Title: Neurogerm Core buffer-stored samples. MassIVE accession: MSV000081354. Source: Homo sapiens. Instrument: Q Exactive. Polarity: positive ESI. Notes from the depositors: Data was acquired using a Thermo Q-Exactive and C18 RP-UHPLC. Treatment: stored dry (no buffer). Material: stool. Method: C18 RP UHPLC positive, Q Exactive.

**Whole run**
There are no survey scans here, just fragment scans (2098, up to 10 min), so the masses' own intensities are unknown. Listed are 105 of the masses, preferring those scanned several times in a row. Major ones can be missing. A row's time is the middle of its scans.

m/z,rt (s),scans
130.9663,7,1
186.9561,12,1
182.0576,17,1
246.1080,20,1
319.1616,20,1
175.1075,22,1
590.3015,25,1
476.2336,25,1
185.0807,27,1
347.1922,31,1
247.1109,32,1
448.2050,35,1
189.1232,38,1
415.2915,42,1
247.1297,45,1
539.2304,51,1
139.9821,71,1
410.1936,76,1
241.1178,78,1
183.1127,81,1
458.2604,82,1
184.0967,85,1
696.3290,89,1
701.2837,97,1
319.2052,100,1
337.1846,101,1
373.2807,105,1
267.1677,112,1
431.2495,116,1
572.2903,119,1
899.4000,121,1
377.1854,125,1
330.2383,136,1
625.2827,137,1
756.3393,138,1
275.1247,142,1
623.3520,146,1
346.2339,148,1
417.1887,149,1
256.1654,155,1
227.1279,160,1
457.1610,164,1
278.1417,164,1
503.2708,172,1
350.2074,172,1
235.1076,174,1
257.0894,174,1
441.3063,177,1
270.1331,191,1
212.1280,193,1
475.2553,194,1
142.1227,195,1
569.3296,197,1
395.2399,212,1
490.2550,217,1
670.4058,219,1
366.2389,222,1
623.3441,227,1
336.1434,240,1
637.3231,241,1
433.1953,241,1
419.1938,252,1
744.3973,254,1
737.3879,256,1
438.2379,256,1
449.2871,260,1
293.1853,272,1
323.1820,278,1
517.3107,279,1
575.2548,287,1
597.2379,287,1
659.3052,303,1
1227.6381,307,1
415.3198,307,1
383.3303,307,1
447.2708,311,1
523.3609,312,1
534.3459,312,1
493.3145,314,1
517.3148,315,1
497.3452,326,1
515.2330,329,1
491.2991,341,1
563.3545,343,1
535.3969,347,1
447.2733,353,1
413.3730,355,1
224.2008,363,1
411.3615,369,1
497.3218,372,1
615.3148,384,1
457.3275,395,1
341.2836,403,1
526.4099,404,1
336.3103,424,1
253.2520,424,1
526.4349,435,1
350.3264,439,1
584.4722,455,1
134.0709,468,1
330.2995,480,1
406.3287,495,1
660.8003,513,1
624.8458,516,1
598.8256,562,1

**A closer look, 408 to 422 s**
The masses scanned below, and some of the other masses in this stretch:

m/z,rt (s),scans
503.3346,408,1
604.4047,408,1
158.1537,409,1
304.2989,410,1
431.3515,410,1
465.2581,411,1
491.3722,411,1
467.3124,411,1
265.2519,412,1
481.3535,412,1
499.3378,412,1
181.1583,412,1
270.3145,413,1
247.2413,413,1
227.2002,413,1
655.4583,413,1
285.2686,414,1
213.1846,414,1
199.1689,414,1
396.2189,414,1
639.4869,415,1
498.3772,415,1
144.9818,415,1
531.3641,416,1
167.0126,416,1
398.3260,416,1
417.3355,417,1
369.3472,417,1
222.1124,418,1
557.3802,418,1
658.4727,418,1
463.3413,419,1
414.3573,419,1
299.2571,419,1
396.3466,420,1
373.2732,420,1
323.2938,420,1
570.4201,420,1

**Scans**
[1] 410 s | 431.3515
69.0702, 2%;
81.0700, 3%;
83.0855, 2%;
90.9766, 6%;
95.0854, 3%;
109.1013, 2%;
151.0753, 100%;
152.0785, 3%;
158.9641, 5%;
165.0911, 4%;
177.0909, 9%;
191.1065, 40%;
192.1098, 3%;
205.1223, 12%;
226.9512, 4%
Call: Ion formula C28H47O3+; adduct and structure open. Class: Prenol lipids.
Annotated peaks: m/z 151.0753 C9H11O2+ | m/z 165.0911 C10H13O2+ | m/z 177.0909 C11H13O2+ | m/z 191.1065 C12H15O2+ | m/z 205.1223 C13H17O2+

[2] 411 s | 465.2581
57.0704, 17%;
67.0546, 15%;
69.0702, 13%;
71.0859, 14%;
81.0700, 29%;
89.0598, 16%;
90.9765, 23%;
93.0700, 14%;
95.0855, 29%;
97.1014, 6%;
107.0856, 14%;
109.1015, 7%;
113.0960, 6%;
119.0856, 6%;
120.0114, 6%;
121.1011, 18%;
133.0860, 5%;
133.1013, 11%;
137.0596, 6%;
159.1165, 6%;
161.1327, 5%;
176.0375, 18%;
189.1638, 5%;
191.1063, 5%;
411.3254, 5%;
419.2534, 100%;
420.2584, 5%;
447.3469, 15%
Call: Precursor loses CH2O2 to 419.2534. Tentative formulas, best first: C24H37N2O7+, score 0.81. Top candidate: [M+H]+ of C24H36N2O7. If C24H37N2O7+: fragment formulas: 419.2534 C23H35N2O5+, 191.1063 C12H15O2+, 189.1638 C14H21+, 161.1327 C12H17+, 159.1165 C12H15+, 137.0596 C8H9O2+, 133.1013 C10H13+, 121.1011 C9H13+, 119.0856 C9H11+, 113.0960 C7H13O+, 109.1015 C8H13+, 107.0856 C8H11+, 97.1014 C7H13+, 95.0855 C7H11+, 93.0700 C7H9+, 81.0700 C6H9+, 71.0859 C5H11+, 69.0702 C5H9+, 67.0546 C5H7+, 57.0704 C4H9+. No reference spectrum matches.

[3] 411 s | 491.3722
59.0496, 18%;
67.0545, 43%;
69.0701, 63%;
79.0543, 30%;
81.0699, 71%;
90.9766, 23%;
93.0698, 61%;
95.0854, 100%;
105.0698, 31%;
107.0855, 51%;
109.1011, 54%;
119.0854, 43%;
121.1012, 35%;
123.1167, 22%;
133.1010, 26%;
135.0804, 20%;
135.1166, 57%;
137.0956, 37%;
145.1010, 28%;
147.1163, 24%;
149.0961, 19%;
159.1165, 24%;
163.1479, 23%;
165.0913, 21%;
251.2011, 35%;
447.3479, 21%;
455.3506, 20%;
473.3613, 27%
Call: Ion formula C30H51O5+; adduct and structure open.
Annotated peaks: m/z 59.0496 C3H7O+ | m/z 67.0545 C5H7+ | m/z 69.0701 C5H9+ | m/z 79.0543 C6H7+ | m/z 81.0699 C6H9+ | m/z 93.0698 C7H9+ | m/z 95.0854 C7H11+ | m/z 105.0698 C8H9+ | m/z 107.0855 C8H11+ | m/z 109.1011 C8H13+ | m/z 119.0854 C9H11+ | m/z 121.1012 C9H13+ | m/z 123.1167 C9H15+ | m/z 133.1010 C10H13+ | m/z 135.0804 C9H11O+ | m/z 135.1166 C10H15+ | m/z 137.0956 C9H13O+ | m/z 145.1010 C11H13+ | m/z 147.1163 C11H15+ | m/z 149.0961 C10H13O+ | m/z 159.1165 C12H15+ | m/z 163.1479 C12H19+ | m/z 165.0913 C10H13O2+ | m/z 251.2011 C16H27O2+ | m/z 447.3479 C28H47O4+ (loss of C2H4O) | m/z 455.3506 C30H47O3+ (loss of 2 H2O) | m/z 473.3613 C30H49O4+ (loss of H2O)

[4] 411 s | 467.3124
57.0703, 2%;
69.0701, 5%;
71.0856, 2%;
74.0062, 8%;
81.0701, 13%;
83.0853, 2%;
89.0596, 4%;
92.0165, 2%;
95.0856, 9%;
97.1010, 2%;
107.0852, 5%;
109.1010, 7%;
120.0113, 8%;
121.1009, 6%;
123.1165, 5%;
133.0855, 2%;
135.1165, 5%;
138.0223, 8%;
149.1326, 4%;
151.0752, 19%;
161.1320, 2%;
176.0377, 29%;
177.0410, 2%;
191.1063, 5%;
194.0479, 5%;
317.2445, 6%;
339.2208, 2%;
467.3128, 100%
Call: Ion C28H44NaO4+, likely [M+Na]+ of C28H44O4; structure open. A better scan would help confirm this.
Annotated peaks: m/z 57.0703 C4H9+ | m/z 69.0701 C5H9+ | m/z 71.0856 C5H11+ | m/z 81.0701 C6H9+ | m/z 83.0853 C6H11+ | m/z 95.0856 C7H11+ | m/z 97.1010 C7H13+ | m/z 107.0852 C8H11+ | m/z 109.1010 C8H13+ | m/z 121.1009 C9H13+ | m/z 123.1165 C9H15+ | m/z 135.1165 C10H15+ | m/z 149.1326 C11H17+ | m/z 151.0752 C9H11O2+ | m/z 161.1320 C12H17+ | m/z 191.1063 C12H15O2+ | m/z 317.2445 C19H34NaO2+ | m/z 467.3128 C28H44NaO4+ (precursor)

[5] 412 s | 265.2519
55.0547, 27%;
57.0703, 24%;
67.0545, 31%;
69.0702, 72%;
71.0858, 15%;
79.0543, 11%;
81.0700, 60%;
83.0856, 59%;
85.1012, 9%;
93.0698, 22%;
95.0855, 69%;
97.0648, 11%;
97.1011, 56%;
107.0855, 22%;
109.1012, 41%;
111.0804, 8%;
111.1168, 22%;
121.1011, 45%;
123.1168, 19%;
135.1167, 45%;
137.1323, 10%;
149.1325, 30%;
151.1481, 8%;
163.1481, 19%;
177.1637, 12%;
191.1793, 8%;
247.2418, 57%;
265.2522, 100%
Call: Ion formula C18H33O+; adduct and structure open. Class: Fatty Acyls.
Annotated peaks: m/z 55.0547 C4H7+ | m/z 57.0703 C4H9+ | m/z 67.0545 C5H7+ | m/z 69.0702 C5H9+ | m/z 71.0858 C5H11+ | m/z 79.0543 C6H7+ | m/z 81.0700 C6H9+ | m/z 83.0856 C6H11+ | m/z 85.1012 C6H13+ | m/z 93.0698 C7H9+ | m/z 95.0855 C7H11+ | m/z 97.0648 C6H9O+ | m/z 97.1011 C7H13+ | m/z 107.0855 C8H11+ | m/z 109.1012 C8H13+ | m/z 111.0804 C7H11O+ | m/z 111.1168 C8H15+ | m/z 121.1011 C9H13+ | m/z 123.1168 C9H15+ | m/z 135.1167 C10H15+ | m/z 137.1323 C10H17+ | m/z 149.1325 C11H17+ | m/z 151.1481 C11H19+ | m/z 163.1481 C12H19+ | m/z 177.1637 C13H21+ (loss of C5H12O) | m/z 191.1793 C14H23+ (loss of C4H10O) | m/z 247.2418 C18H31+ (loss of H2O) | m/z 265.2522 C18H33O+ (precursor)

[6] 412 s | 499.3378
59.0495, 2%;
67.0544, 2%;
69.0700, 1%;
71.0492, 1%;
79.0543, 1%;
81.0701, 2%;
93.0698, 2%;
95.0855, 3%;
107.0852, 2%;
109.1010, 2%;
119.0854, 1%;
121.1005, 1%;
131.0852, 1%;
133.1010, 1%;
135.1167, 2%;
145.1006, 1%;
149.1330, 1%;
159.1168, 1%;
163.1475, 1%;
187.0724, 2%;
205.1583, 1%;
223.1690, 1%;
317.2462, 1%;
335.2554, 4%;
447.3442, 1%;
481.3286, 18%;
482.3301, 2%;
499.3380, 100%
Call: Ion C29H48NaO5+, likely [M+Na]+ of C29H48O5; structure open. Class: Prenol lipids.
Possible structures for C29H48O5 [M+Na]+ (probability): CC1=C(C)C(=O)C(CCC(C)(O)CCCC(C)CCCC(C)CCCC(C)C(=O)O)=C(C)C1=O (21%) | Cc1c(C)c2c(c(C)c1O)CCC(C)(CCCC(C)CCCC(C)(O)CCCC(C)C(=O)O)O2 (in silico) (9%) | not listed (70%)
Annotated peaks: m/z 59.0495 C3H7O+ | m/z 67.0544 C5H7+ | m/z 69.0700 C5H9+ | m/z 79.0543 C6H7+ | m/z 81.0701 C6H9+ | m/z 93.0698 C7H9+ | m/z 95.0855 C7H11+ | m/z 107.0852 C8H11+ | m/z 109.1010 C8H13+ | m/z 121.1005 C9H13+ | m/z 133.1010 C10H13+ | m/z 135.1167 C10H15+ | m/z 145.1006 C11H13+ | m/z 149.1330 C11H17+ | m/z 159.1168 C12H15+ | m/z 163.1475 C12H19+ | m/z 187.0724 C10H12NaO2+ | m/z 205.1583 C14H21O+ | m/z 223.1690 C14H23O2+ | m/z 335.2554 C19H36NaO3+ | m/z 481.3286 C29H46NaO4+ (loss of H2O) | m/z 499.3380 C29H48NaO5+ (precursor)

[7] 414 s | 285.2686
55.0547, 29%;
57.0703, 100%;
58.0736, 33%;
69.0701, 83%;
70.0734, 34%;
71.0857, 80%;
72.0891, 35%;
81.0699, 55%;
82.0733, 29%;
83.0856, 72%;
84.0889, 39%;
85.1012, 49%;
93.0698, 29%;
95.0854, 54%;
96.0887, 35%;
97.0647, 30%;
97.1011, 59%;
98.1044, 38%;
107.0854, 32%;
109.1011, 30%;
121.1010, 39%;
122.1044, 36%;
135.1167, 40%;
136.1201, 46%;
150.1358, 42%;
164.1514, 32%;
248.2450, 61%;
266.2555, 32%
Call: By mass alone: 85.1012 C6H13+, 83.0856 C6H11+, 81.0699 C6H9+, 71.0857 C5H11+, 69.0701 C5H9+, 57.0703 C4H9+, 55.0547 C4H7+. No confident formula. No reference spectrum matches.

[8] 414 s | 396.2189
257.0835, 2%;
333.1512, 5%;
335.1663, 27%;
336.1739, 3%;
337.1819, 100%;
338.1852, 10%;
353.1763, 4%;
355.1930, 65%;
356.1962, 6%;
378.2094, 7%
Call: Tentative formulas, best first: C21H34NO4S+, score 0.77. If C21H34NO4S+: assigned product ions: 378.2094 C21H32NO3S+, 355.1930 C19H31O4S+, 353.1763 C19H29O4S+, 337.1819 C19H29O3S+, 335.1663 C19H27O3S+, 333.1512 C19H25O3S+. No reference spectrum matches.

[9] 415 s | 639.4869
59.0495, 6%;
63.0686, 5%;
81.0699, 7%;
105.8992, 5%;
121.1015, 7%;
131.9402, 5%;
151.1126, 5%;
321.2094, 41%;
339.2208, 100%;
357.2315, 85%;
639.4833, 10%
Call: By mass alone: 151.1126 C10H15O+, 121.1015 C9H13+, 81.0699 C6H9+, 59.0495 C3H7O+. Tentative formulas, best first: C34H73O6P2+, score 0.42; C43H63N2O2+, score 0.08. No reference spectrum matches.

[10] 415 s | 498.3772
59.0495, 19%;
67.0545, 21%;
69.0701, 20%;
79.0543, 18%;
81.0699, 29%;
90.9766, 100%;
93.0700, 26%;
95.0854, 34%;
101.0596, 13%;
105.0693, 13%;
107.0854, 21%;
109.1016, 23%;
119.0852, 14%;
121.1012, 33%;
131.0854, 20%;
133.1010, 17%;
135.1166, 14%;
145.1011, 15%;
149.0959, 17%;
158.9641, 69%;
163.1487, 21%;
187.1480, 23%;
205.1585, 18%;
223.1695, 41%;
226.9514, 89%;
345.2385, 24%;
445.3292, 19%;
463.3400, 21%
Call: Precursor loses H2O + NH3 to 463.3400. By mass alone: 163.1487 C12H19+, 145.1011 C11H13+, 135.1166 C10H15+, 133.1010 C10H13+, 131.0854 C10H11+, 121.1012 C9H13+, 119.0852 C9H11+, 109.1016 C8H13+, 107.0854 C8H11+, 105.0693 C8H9+, 95.0854 C7H11+, 93.0700 C7H9+, 81.0699 C6H9+, 79.0543 C6H7+, 69.0701 C5H9+, 67.0545 C5H7+, 59.0495 C3H7O+. No confident formula. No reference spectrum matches.

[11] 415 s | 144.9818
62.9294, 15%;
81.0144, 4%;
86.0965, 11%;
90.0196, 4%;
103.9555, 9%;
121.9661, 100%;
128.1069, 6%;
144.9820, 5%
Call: Reads as inorganic or metal-containing ion.

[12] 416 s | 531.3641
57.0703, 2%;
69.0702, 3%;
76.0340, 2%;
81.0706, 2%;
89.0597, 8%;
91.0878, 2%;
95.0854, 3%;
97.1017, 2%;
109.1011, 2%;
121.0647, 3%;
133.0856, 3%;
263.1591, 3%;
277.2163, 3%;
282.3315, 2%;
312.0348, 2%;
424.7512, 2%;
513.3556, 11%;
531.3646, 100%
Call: Ion formula probably C30H52NaO6+.
Possible structures for C30H52O6 [M+Na]+ (probability): 2alpha,3beta,12alpha,21,24(R),25-Hexahydroxylanost-8-ene, CC(C)(O)C(O)CCC(CO)C1CCC2(C)C3=C(CC(O)C12C)C1(C)CC(O)C(O)C(C)(C)C1CC3 (16%) | not listed (84%)
Annotated peaks: m/z 57.0703 C4H9+ | m/z 69.0702 C5H9+ | m/z 81.0706 C6H9+ | m/z 95.0854 C7H11+ | m/z 97.1017 C7H13+ | m/z 109.1011 C8H13+ | m/z 121.0647 C8H9O+ | m/z 277.2163 C18H29O2+ | m/z 513.3556 C30H50NaO5+ (loss of H2O) | m/z 531.3646 C30H52NaO6+ (precursor)

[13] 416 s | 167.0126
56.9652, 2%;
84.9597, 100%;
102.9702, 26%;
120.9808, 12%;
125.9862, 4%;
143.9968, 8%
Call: Reads as inorganic or metal-containing ion.

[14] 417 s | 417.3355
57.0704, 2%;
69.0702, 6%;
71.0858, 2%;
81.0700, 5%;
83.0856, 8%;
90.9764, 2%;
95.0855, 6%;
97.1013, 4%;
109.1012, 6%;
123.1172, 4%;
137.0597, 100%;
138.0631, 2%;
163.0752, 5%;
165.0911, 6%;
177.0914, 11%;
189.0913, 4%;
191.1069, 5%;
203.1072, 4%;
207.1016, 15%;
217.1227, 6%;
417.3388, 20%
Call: Ion formula C27H45O3+; adduct and structure open.
Annotated peaks: m/z 69.0702 C5H9+ | m/z 81.0700 C6H9+ | m/z 83.0856 C6H11+ | m/z 95.0855 C7H11+ | m/z 97.1013 C7H13+ | m/z 109.1012 C8H13+ | m/z 123.1172 C9H15+ | m/z 137.0597 C8H9O2+ | m/z 163.0752 C10H11O2+ | m/z 165.0911 C10H13O2+ | m/z 177.0914 C11H13O2+ | m/z 189.0913 C12H13O2+ | m/z 191.1069 C12H15O2+ | m/z 207.1016 C12H15O3+ | m/z 217.1227 C14H17O2+ | m/z 417.3388 C27H45O3+ (precursor)

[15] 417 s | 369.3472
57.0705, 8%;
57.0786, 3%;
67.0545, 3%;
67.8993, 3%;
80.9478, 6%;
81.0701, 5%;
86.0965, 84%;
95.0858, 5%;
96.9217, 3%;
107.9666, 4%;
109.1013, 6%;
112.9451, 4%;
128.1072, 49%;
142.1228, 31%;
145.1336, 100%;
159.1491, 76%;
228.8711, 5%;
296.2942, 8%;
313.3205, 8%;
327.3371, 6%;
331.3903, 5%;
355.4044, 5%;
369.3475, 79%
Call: Ion C22H45N2O2+, likely [M+H]+ of C22H44N2O2; structure open. Class: Carboximidic acids and derivatives.
Possible structures for C22H44N2O2 [M+H]+ (probability): CCCCCCCCCCCCCCC(=O)NCCCCCNC(C)=O (in silico) (13%) | not listed (87%)
Annotated peaks: m/z 57.0705 C4H9+ | m/z 81.0701 C6H9+ | m/z 86.0965 C5H12N+ | m/z 95.0858 C7H11+ | m/z 109.1013 C8H13+ | m/z 128.1072 C7H14NO+ | m/z 142.1228 C8H16NO+ | m/z 145.1336 C7H17N2O+ | m/z 159.1491 C8H19N2O+ | m/z 296.2942 C19H38NO+ (loss of C3H7NO) | m/z 313.3205 C19H41N2O+ (loss of C3H4O) | m/z 327.3371 C20H43N2O+ (loss of C2H2O) | m/z 369.3475 C22H45N2O2+ (precursor)

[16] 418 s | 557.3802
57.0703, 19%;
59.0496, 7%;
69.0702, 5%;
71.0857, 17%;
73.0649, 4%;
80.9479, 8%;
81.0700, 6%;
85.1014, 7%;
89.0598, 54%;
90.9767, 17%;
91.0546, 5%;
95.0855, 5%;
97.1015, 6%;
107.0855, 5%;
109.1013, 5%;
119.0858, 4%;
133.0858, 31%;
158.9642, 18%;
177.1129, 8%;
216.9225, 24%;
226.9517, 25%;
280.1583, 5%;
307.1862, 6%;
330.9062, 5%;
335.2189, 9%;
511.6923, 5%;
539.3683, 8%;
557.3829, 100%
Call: Precursor loses H2O to 539.3683. By mass alone: 119.0858 C9H11+, 109.1013 C8H13+, 107.0855 C8H11+, 97.1015 C7H13+, 95.0855 C7H11+, 91.0546 C7H7+, 89.0598 C4H9O2+, 85.1014 C6H13+, 81.0700 C6H9+, 73.0649 C4H9O+, 71.0857 C5H11+, 69.0702 C5H9+, 59.0496 C3H7O+, 57.0703 C4H9+. Possible markers: 89.0598 (polyethylene glycol unit). No confident formula. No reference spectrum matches.

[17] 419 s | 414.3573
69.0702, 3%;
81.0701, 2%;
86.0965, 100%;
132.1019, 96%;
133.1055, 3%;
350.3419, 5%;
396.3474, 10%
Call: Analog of 3-hydroxyhexadecanoyl leucine (CCCCCCCCCCCCCC(O)CC(=O)NC(CC(C)C)C(=O)O); mass difference +28.0313, +C2H4. 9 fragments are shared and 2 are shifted. So [M+H]+ of C24H47NO4. Suggests C2H4 more (chain two carbons longer, or two methyls).
Annotated peaks: m/z 69.0702 C5H9+ | m/z 81.0701 C6H9+ | m/z 86.0965 C5H12N+ | m/z 132.1019 C6H14NO2+ | m/z 350.3419 C23H44NO+ (loss of CH2O2 + H2O) | m/z 396.3474 C24H46NO3+ (loss of H2O)

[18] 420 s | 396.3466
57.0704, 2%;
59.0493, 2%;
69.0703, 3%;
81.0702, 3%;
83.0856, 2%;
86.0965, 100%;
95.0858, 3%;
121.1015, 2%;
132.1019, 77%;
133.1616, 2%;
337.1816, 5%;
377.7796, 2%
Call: Comes out with scan 17, and the two masses fit one molecule, C24H47NO4, as [M+H]+ there and [M+H-H2O]+ here. That would make the ion C24H46NO3+.
Annotated peaks: m/z 86.0965 C5H12N+ | m/z 132.1019 C6H14NO2+

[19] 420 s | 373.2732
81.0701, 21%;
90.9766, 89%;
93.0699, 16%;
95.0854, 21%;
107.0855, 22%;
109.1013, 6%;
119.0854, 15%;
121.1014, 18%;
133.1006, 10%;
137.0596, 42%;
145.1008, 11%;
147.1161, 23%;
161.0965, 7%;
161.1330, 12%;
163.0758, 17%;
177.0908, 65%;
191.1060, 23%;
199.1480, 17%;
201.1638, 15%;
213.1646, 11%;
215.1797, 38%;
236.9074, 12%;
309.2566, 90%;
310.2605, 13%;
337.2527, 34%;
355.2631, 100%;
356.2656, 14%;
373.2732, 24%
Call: Ion formula C24H37O3+; adduct and structure open. Class: Steroids and steroid derivatives.
Annotated peaks: m/z 81.0701 C6H9+ | m/z 93.0699 C7H9+ | m/z 95.0854 C7H11+ | m/z 107.0855 C8H11+ | m/z 109.1013 C8H13+ | m/z 119.0854 C9H11+ | m/z 121.1014 C9H13+ | m/z 133.1006 C10H13+ | m/z 137.0596 C8H9O2+ | m/z 145.1008 C11H13+ | m/z 147.1161 C11H15+ | m/z 161.0965 C11H13O+ | m/z 161.1330 C12H17+ | m/z 163.0758 C10H11O2+ | m/z 177.0908 C11H13O2+ | m/z 191.1060 C12H15O2+ | m/z 199.1480 C15H19+ | m/z 201.1638 C15H21+ | m/z 213.1646 C16H21+ | m/z 215.1797 C16H23+ | m/z 309.2566 C23H33+ (loss of CH2O2 + H2O) | m/z 337.2527 C24H33O+ (loss of 2 H2O) | m/z 355.2631 C24H35O2+ (loss of H2O) | m/z 373.2732 C24H37O3+ (precursor)

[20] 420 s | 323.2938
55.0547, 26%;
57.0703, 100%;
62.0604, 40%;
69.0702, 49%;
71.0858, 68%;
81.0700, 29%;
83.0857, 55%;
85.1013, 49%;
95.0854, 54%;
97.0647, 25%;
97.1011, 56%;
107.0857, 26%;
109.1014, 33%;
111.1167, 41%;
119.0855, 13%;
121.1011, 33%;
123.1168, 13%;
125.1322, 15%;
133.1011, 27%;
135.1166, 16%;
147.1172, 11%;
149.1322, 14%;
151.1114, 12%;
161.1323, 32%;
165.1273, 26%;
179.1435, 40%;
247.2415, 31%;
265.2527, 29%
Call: Ion formula C21H39O2+; adduct and structure open. Class: Fatty Acyls.
Annotated peaks: m/z 55.0547 C4H7+ | m/z 57.0703 C4H9+ | m/z 69.0702 C5H9+ | m/z 71.0858 C5H11+ | m/z 81.0700 C6H9+ | m/z 83.0857 C6H11+ | m/z 85.1013 C6H13+ | m/z 95.0854 C7H11+ | m/z 97.0647 C6H9O+ | m/z 97.1011 C7H13+ | m/z 107.0857 C8H11+ | m/z 109.1014 C8H13+ | m/z 111.1167 C8H15+ | m/z 119.0855 C9H11+ | m/z 121.1011 C9H13+ | m/z 123.1168 C9H15+ | m/z 125.1322 C9H17+ | m/z 133.1011 C10H13+ | m/z 135.1166 C10H15+ | m/z 147.1172 C11H15+ | m/z 149.1322 C11H17+ | m/z 151.1114 C10H15O+ | m/z 161.1323 C12H17+ | m/z 165.1273 C11H17O+ | m/z 179.1435 C12H19O+ | m/z 247.2415 C18H31+ (loss of C3H8O2) | m/z 265.2527 C18H33O+ (loss of C3H6O)

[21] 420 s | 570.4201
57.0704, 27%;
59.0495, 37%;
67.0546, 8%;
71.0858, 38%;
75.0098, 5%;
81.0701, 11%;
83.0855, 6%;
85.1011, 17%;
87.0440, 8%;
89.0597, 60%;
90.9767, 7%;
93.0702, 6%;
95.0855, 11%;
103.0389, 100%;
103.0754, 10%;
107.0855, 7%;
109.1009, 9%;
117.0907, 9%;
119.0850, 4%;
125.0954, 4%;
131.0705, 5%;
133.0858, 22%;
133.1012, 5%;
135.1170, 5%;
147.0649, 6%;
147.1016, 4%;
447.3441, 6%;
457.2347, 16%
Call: Tentatively CCCCCCCCCCCCOCCOCCOCCOCCOCCOCCOCCOCC(=O)O or a related isomer (C28H56O10, [M+NH4]+). Class: Carboxylic acids and derivatives.
Annotated peaks: m/z 57.0704 C4H9+ | m/z 59.0495 C3H7O+ | m/z 67.0546 C5H7+ | m/z 71.0858 C5H11+ | m/z 81.0701 C6H9+ | m/z 83.0855 C6H11+ | m/z 85.1011 C6H13+ | m/z 87.0440 C4H7O2+ | m/z 89.0597 C4H9O2+ | m/z 93.0702 C7H9+ | m/z 95.0855 C7H11+ | m/z 103.0389 C4H7O3+ | m/z 103.0754 C5H11O2+ | m/z 107.0855 C8H11+ | m/z 109.1009 C8H13+ | m/z 117.0907 C6H13O2+ | m/z 119.0850 C9H11+ | m/z 125.0954 C8H13O+ | m/z 131.0705 C6H11O3+ | m/z 133.0858 C6H13O3+ | m/z 133.1012 C10H13+ | m/z 135.1170 C10H15+ | m/z 147.0649 C6H11O4+ | m/z 147.1016 C7H15O3+

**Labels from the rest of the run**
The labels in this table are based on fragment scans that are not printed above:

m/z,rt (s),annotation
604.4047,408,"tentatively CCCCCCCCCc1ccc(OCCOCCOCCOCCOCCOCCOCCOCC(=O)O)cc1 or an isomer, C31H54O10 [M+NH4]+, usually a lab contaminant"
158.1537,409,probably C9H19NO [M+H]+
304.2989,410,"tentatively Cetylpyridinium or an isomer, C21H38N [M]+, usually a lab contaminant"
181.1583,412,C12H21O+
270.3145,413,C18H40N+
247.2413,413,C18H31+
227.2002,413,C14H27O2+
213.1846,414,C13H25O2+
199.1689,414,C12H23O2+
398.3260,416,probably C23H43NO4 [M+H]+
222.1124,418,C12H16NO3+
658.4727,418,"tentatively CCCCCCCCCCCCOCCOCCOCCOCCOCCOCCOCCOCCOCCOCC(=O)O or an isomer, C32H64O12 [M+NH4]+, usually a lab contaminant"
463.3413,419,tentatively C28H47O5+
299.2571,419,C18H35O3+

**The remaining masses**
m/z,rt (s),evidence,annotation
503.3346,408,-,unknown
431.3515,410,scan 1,C28H47O3+
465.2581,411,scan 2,unknown
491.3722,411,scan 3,C30H51O5+
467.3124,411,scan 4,probably C28H44O4 [M+Na]+
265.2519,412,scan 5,C18H33O+
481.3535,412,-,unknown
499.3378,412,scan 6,probably C29H48O5 [M+Na]+
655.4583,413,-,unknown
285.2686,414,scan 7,unknown
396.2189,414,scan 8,unknown
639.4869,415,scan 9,unknown
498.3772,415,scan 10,unknown
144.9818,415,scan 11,probably an inorganic or metal-containing ion
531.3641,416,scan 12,tentatively C30H52NaO6+
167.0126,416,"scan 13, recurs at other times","probably an inorganic or metal-containing ion (perhaps background, or a peak's tail)"
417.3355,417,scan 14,C27H45O3+
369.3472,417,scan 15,probably C22H44N2O2 [M+H]+
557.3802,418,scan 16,unknown
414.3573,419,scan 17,probably C24H47NO4 [M+H]+
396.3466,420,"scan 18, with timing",probably [M+H-H2O]+ of the molecule that gives 414.3573 (C24H47NO4)
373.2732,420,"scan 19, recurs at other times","C24H37O3+ (perhaps background, or a peak's tail)"
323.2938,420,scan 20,C21H39O2+
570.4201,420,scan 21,"tentatively CCCCCCCCCCCCOCCOCCOCCOCCOCCOCCOCCOCC(=O)O or an isomer, C28H56O10 [M+NH4]+, usually a lab contaminant"

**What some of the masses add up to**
- At 419 s, 2 masses probably come from one molecule, C24H47NO4: 414.3573 [M+H]+ and 396.3466 [M+H-H2O]+.